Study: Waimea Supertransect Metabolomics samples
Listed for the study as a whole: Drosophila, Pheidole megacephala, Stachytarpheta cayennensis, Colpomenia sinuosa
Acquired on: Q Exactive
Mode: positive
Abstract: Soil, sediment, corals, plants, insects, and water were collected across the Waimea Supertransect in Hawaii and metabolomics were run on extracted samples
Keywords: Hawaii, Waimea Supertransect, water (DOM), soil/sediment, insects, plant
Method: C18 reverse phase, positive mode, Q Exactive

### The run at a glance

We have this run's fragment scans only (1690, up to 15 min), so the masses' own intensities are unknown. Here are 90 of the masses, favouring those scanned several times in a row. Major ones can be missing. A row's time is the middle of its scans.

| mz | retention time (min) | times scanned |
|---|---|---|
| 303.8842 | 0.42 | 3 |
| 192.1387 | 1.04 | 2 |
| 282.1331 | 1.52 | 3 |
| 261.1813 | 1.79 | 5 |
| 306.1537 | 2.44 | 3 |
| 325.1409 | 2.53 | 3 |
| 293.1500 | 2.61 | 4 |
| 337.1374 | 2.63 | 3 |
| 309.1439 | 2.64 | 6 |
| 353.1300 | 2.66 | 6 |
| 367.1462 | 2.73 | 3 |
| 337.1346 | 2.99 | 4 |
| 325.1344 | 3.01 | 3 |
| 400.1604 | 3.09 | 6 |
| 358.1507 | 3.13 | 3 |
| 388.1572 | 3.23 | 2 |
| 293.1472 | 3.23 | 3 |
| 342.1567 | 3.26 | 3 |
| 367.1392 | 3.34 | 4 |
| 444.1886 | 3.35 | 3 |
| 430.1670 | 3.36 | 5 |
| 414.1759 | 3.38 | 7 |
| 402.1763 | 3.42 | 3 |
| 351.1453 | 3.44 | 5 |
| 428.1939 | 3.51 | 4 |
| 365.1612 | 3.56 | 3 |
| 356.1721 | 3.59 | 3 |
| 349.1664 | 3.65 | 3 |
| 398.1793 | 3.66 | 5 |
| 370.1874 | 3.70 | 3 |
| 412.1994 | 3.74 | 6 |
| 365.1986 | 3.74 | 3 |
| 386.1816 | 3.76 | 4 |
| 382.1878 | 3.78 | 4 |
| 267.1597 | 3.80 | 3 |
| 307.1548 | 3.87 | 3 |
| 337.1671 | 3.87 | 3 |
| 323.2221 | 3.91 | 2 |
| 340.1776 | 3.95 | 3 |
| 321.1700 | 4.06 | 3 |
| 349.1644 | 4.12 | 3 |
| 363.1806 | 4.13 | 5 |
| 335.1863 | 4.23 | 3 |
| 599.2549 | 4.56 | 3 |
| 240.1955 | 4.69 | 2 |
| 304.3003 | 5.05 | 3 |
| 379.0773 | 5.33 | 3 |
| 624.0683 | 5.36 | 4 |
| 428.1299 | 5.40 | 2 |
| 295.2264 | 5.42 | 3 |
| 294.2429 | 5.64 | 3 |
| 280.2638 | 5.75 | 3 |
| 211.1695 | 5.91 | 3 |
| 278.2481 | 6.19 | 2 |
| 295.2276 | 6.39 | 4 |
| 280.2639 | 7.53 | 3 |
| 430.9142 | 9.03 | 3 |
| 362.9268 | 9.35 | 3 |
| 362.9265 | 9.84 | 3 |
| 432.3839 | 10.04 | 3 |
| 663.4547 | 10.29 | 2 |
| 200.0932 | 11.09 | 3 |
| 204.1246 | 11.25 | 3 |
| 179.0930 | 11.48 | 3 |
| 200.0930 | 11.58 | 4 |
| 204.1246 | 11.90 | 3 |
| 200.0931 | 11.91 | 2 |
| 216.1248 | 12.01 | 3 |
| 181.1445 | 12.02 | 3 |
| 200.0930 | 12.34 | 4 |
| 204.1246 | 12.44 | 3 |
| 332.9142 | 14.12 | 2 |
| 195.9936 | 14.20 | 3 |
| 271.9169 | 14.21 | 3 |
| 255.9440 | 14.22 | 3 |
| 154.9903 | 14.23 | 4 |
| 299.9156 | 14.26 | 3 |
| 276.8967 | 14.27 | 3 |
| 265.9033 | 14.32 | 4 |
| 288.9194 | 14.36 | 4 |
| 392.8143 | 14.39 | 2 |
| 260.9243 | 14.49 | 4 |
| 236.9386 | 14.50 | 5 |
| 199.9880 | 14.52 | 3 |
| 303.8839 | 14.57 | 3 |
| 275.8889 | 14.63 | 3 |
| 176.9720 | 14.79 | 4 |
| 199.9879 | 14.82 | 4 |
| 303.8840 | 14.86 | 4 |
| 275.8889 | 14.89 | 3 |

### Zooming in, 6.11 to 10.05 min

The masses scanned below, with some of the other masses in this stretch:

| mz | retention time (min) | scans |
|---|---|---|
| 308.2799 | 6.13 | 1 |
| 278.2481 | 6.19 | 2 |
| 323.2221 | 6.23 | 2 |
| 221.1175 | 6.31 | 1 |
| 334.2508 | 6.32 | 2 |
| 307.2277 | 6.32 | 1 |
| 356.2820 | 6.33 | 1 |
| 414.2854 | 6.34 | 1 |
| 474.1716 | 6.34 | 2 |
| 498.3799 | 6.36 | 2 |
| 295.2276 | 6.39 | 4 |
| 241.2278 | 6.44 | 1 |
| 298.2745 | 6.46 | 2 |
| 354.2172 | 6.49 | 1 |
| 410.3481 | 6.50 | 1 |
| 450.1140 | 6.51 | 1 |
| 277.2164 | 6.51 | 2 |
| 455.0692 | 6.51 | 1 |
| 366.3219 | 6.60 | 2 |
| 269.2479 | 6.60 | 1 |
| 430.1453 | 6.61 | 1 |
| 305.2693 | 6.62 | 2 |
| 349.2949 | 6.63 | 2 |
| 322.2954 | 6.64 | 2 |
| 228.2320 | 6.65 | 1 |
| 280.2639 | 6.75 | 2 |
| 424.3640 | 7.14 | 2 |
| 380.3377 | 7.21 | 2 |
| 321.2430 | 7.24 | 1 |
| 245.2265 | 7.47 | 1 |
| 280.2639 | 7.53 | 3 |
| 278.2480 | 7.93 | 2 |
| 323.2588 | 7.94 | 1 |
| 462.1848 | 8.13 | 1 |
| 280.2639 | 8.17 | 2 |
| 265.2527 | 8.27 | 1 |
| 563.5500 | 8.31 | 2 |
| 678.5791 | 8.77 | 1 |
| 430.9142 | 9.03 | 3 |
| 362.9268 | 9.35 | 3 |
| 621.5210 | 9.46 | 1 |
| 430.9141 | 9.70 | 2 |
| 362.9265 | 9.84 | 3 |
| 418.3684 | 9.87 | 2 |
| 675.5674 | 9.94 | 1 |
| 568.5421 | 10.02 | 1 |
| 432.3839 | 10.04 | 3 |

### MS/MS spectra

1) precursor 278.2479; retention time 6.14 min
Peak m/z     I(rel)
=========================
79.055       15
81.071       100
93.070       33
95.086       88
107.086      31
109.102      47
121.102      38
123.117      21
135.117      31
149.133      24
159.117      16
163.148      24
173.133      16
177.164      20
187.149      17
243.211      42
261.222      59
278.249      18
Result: Ion formula C18H32NO+; adduct and structure open.
Assigned peaks:
- m/z 79.055 C6H7+
- m/z 81.071 C6H9+
- m/z 93.070 C7H9+
- m/z 95.086 C7H11+
- m/z 107.086 C8H11+
- m/z 109.102 C8H13+
- m/z 121.102 C9H13+
- m/z 123.117 C9H15+
- m/z 135.117 C10H15+
- m/z 149.133 C11H17+
- m/z 163.148 C12H19+
- m/z 177.164 C13H21+
- m/z 261.222 C18H29O+
- m/z 278.249 C18H32NO+ (precursor)

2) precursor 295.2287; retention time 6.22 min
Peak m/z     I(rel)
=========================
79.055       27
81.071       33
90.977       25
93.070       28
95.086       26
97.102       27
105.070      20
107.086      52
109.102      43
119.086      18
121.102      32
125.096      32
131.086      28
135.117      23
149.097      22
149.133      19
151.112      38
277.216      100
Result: Ion formula C18H31O3+; adduct and structure open.
Assigned peaks:
- m/z 79.055 C6H7+
- m/z 81.071 C6H9+
- m/z 93.070 C7H9+
- m/z 95.086 C7H11+
- m/z 97.102 C7H13+
- m/z 105.070 C8H9+
- m/z 107.086 C8H11+
- m/z 109.102 C8H13+
- m/z 119.086 C9H11+
- m/z 121.102 C9H13+
- m/z 125.096 C8H13O+
- m/z 131.086 C10H11+
- m/z 135.117 C10H15+
- m/z 149.097 C10H13O+
- m/z 149.133 C11H17+
- m/z 151.112 C10H15O+
- m/z 277.216 C18H29O2+

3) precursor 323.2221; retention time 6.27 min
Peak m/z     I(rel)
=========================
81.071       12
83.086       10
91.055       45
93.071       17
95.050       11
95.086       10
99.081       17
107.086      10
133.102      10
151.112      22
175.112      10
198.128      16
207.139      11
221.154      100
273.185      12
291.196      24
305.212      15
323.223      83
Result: Ion formula C19H31O4+; adduct and structure open.
Assigned peaks:
- m/z 81.071 C6H9+
- m/z 83.086 C6H11+
- m/z 91.055 C7H7+
- m/z 93.071 C7H9+
- m/z 95.050 C6H7O+
- m/z 95.086 C7H11+
- m/z 99.081 C6H11O+
- m/z 107.086 C8H11+
- m/z 133.102 C10H13+
- m/z 151.112 C10H15O+
- m/z 175.112 C12H15O+
- m/z 207.139 C13H19O2+
- m/z 221.154 C14H21O2+
- m/z 273.185 C18H25O2+
- m/z 291.196 C18H27O3+
- m/z 305.212 C19H29O3+
- m/z 323.223 C19H31O4+ (precursor)

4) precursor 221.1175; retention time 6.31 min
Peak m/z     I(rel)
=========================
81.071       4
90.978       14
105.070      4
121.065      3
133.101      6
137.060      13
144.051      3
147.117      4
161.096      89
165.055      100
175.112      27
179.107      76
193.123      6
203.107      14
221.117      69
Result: Ion formula C13H17O3+; adduct and structure open.
Assigned peaks:
- m/z 105.070 C8H9+
- m/z 133.101 C10H13+
- m/z 137.060 C8H9O2+
- m/z 147.117 C11H15+
- m/z 161.096 C11H13O+
- m/z 165.055 C9H9O3+
- m/z 175.112 C12H15O+
- m/z 179.107 C11H15O2+
- m/z 193.123 C12H17O2+
- m/z 203.107 C13H15O2+
- m/z 221.117 C13H17O3+ (precursor)

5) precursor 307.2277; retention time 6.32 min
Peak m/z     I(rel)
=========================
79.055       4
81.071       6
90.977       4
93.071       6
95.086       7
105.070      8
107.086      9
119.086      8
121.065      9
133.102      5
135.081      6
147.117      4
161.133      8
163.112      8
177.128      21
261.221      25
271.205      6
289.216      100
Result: Ion formula C19H31O3+; adduct and structure open.
Assigned peaks:
- m/z 79.055 C6H7+
- m/z 81.071 C6H9+
- m/z 93.071 C7H9+
- m/z 95.086 C7H11+
- m/z 105.070 C8H9+
- m/z 107.086 C8H11+
- m/z 119.086 C9H11+
- m/z 121.065 C8H9O+
- m/z 133.102 C10H13+
- m/z 135.081 C9H11O+
- m/z 147.117 C11H15+
- m/z 161.133 C12H17+
- m/z 163.112 C11H15O+
- m/z 177.128 C12H17O+
- m/z 261.221 C18H29O+
- m/z 289.216 C19H29O2+

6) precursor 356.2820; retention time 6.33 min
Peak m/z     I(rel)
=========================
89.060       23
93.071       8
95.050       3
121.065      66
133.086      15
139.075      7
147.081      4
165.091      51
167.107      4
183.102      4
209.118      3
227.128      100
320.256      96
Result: Tentatively CC(C)(C)CC(C)(C)c1ccc(OCCOCCOCCO)cc1 (C20H34O4, [M+NH4]+).
Chance of each structure for C20H34O4 [M+NH4]+:
- CC(C)(C)CC(C)(C)c1ccc(OCCOCCOCCO)cc1 0.69
- CCCCCC(C)(C)c1ccc(OCCOCCOCCO)cc1 0.03
- none of these 0.28
Assigned peaks:
- m/z 93.071 C7H9+
- m/z 121.065 C8H9O+
- m/z 139.075 C8H11O2+
- m/z 147.081 C10H11O+
- m/z 165.091 C10H13O2+
- m/z 227.128 C12H19O4+

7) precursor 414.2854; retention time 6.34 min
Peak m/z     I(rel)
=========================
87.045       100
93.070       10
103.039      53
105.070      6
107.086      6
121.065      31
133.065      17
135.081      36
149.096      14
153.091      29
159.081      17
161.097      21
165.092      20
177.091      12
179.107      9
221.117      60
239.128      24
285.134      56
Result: Likely formula C22H36O6 ([M+NH4]+, ion C22H40NO6+).
Chance of each structure for C22H36O6 [M+NH4]+:
- CC(C)(C)CC(C)(C)c1ccc(OCCOCCOCCOCC(=O)O)cc1 (in silico) 0.11
- 2-[2-[2-[2-(4-octylphenoxy)ethoxy]ethoxy]ethoxy]acetic acid, CCCCCCCCc1ccc(OCCOCCOCCOCC(=O)O)cc1 0.08
- CCCCCC(C)(C)c1ccc(OCCOCCOCCOCC(=O)O)cc1 0.05
- none of these 0.76
Assigned peaks:
- m/z 87.045 C4H7O2+
- m/z 93.070 C7H9+
- m/z 103.039 C4H7O3+
- m/z 105.070 C8H9+
- m/z 107.086 C8H11+
- m/z 121.065 C8H9O+
- m/z 133.065 C9H9O+
- m/z 135.081 C9H11O+
- m/z 149.096 C10H13O+
- m/z 153.091 C9H13O2+
- m/z 159.081 C11H11O+
- m/z 161.097 C11H13O+
- m/z 165.092 C10H13O2+
- m/z 177.091 C11H13O2+
- m/z 179.107 C11H15O2+
- m/z 221.117 C13H17O3+
- m/z 239.128 C13H19O4+
- m/z 285.134 C14H21O6+

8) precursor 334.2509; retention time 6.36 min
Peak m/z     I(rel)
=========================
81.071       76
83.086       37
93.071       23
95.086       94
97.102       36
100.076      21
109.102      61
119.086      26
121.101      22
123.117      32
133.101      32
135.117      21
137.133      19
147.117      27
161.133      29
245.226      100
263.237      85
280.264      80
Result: Small ions: 161.133 C12H17+, 147.117 C11H15+, 137.133 C10H17+, 135.117 C10H15+, 133.101 C10H13+, 123.117 C9H15+, 121.101 C9H13+, 119.086 C9H11+, 109.102 C8H13+, 100.076 C5H10NO+, 97.102 C7H13+, 95.086 C7H11+, 93.071 C7H9+, 83.086 C6H11+, 81.071 C6H9+.

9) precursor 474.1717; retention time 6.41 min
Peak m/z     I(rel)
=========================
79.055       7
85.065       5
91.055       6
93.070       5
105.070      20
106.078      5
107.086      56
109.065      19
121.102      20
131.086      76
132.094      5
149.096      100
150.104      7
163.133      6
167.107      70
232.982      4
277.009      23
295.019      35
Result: Small ions: 163.133 C8H19O3+, 131.086 C10H11+, 121.102 C9H13+, 109.065 C7H9O+, 107.086 C8H11+, 105.070 C8H9+, 93.070 C7H9+, 91.055 C7H7+, 85.065 C5H9O+, 79.055 C6H7+.

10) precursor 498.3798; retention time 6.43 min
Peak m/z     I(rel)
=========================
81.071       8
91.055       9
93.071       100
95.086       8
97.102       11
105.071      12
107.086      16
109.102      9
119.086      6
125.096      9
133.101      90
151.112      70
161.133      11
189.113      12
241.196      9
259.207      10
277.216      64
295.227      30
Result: Best ion formula, uncertain: C28H52NO6+. Another ion of the same compound would help confirm this.
Assigned peaks:
- m/z 81.071 C6H9+
- m/z 91.055 C7H7+
- m/z 93.071 C7H9+
- m/z 95.086 C7H11+
- m/z 97.102 C7H13+
- m/z 105.071 C8H9+
- m/z 107.086 C8H11+
- m/z 109.102 C8H13+
- m/z 119.086 C9H11+
- m/z 125.096 C8H13O+
- m/z 133.101 C10H13+
- m/z 151.112 C10H15O+
- m/z 161.133 C12H17+
- m/z 189.113 C9H17O4+
- m/z 241.196 C18H25+
- m/z 259.207 C18H27O+
- m/z 277.216 C18H29O2+
- m/z 295.227 C18H31O3+

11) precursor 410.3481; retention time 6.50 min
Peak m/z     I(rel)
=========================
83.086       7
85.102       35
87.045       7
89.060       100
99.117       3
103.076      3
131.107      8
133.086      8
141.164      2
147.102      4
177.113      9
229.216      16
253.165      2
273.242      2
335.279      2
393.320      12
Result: [M+NH4]+ of C21H44O6; a weak lead is 2-[2-[2-[2-(2-undecoxyethoxy)ethoxy]ethoxy]ethoxy]ethanol, CCCCCCCCCCCOCCOCCOCCOCCOCCO or something close to it. Likely class: Organooxygen compounds.
Assigned peaks:
- m/z 83.086 C6H11+
- m/z 85.102 C6H13+
- m/z 87.045 C4H7O2+
- m/z 131.107 C7H15O2+

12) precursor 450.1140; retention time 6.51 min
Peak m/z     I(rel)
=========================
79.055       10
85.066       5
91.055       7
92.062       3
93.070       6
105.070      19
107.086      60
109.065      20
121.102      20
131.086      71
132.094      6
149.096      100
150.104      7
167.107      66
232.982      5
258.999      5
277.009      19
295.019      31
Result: Small ions: 131.086 C10H11+, 121.102 C9H13+, 109.065 C7H9O+, 107.086 C8H11+, 105.070 C8H9+, 93.070 C7H9+, 91.055 C7H7+, 79.055 C6H7+. Tentative formulas, best first: C28H17FNO4+ 0.21.

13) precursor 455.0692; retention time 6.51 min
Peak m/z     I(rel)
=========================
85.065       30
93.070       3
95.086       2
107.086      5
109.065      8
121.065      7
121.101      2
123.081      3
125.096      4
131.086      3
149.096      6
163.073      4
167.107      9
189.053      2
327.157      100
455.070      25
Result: Small ions: 121.065 C8H9O+, 109.065 C7H9O+, 107.086 C8H11+, 85.065 C5H9O+.

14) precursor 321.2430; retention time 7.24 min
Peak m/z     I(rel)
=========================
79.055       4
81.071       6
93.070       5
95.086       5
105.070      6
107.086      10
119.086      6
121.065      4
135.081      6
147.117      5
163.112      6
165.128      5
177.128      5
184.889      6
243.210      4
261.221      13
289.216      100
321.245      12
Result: Likely formula C20H32O3 ([M+H]+, ion C20H33O3+).
Assigned peaks:
- m/z 81.071 C6H9+
- m/z 93.070 C7H9+
- m/z 95.086 C7H11+
- m/z 105.070 C8H9+
- m/z 107.086 C8H11+
- m/z 119.086 C9H11+
- m/z 121.065 C8H9O+
- m/z 135.081 C9H11O+
- m/z 147.117 C11H15+
- m/z 163.112 C11H15O+
- m/z 165.128 C11H17O+
- m/z 177.128 C12H17O+
- m/z 261.221 C18H29O+
- m/z 289.216 C19H29O2+
- m/z 321.245 C20H33O3+ (precursor)

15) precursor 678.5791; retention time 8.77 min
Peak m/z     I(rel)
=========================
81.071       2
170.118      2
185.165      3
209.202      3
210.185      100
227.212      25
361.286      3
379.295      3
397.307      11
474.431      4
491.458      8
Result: Tentative formulas, best first: C40H76N3O5+ 0.23.

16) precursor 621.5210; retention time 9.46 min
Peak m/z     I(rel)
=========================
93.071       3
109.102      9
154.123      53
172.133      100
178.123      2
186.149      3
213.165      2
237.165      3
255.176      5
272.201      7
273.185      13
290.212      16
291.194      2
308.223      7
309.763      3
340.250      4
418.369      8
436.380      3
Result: Tentative formulas, best first: C37H69N2O5+ 0.72. Assuming C37H69N2O5+: fragments: 418.369 C27H48NO2+, 308.223 C18H30NO3+, 290.212 C18H28NO2+, 273.185 C18H25O2+, 272.201 C18H26NO+, 255.176 C18H23O+, 172.133 C9H18NO2+, 154.123 C9H16NO+, 109.102 C8H13+.

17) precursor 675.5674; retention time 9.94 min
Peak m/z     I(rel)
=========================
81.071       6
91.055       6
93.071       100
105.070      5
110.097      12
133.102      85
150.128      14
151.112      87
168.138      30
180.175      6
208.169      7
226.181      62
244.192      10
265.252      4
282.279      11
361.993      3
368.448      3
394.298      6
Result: Small ions: 150.128 C10H16N+, 133.102 C10H13+, 110.097 C7H12N+, 105.070 C8H9+, 93.071 C7H9+, 91.055 C7H7+, 81.071 C6H9+. Tentative formulas, best first: C41H75N2O5+ 0.48.

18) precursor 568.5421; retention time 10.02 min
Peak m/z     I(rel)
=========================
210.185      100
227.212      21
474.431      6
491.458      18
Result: Tentative formulas, best first: C34H70N3O3+ 0.17.

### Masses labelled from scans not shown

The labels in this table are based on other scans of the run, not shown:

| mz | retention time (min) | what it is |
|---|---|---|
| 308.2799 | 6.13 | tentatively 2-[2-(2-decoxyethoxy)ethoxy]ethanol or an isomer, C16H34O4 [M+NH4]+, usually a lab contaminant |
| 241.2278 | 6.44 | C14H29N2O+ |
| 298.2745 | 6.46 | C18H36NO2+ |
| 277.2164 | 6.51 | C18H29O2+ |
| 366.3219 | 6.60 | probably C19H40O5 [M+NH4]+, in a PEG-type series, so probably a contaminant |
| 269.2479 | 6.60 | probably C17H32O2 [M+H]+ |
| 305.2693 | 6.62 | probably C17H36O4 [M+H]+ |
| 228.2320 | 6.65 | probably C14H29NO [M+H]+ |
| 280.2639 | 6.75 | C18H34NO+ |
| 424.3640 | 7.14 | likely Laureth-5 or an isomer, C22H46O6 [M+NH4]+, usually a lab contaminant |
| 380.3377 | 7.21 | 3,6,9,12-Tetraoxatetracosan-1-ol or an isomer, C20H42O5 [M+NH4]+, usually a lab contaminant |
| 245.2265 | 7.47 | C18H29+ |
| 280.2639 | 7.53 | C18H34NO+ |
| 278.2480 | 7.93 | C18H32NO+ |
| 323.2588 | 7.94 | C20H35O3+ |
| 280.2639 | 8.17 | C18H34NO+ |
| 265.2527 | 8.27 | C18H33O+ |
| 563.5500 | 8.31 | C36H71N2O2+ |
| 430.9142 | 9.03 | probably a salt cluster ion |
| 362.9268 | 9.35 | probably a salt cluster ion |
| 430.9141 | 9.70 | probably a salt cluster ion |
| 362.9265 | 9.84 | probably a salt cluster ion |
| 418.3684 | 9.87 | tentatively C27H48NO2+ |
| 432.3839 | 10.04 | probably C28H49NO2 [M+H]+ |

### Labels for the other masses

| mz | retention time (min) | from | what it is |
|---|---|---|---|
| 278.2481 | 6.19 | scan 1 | C18H32NO+ |
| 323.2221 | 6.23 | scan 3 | C19H31O4+ |
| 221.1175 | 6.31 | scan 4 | C13H17O3+ |
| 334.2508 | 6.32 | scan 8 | unlabelled |
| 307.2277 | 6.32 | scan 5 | C19H31O3+ |
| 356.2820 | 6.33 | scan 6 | tentatively CC(C)(C)CC(C)(C)c1ccc(OCCOCCOCCO)cc1, C20H34O4 [M+NH4]+, usually a lab contaminant |
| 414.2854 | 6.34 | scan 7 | probably C22H36O6 [M+NH4]+ |
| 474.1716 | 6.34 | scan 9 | unlabelled |
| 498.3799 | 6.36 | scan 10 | tentatively C28H52NO6+ |
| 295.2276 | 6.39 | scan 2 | C18H31O3+ |
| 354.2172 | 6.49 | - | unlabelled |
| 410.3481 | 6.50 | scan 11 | tentatively 2-[2-[2-[2-(2-undecoxyethoxy)ethoxy]ethoxy]ethoxy]ethanol or an isomer, C21H44O6 [M+NH4]+, usually a lab contaminant |
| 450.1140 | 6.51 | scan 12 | unlabelled |
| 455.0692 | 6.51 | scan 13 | unlabelled |
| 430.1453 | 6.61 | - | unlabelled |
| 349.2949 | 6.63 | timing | probably [M+H]+ of the molecule that gives 366.3219 (C19H40O5), in a PEG-type series, so probably a contaminant |
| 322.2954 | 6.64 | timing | probably [M+NH4]+ of the molecule that gives 305.2693 (C17H36O4) |
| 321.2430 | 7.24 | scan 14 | probably C20H32O3 [M+H]+ |
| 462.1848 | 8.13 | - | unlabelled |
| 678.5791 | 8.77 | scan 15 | unlabelled |
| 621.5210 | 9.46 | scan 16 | unlabelled |
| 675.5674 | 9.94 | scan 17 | unlabelled |
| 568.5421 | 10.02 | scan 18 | unlabelled |

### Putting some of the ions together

- At 6.60 min, 2 masses probably come from one molecule, C19H40O5, in a PEG-type series, so probably a contaminant: 366.3219 [M+NH4]+ and 349.2949 [M+H]+.
- At 6.62 min, 2 masses probably come from one molecule, C17H36O4: 305.2693 [M+H]+ and 322.2954 [M+NH4]+.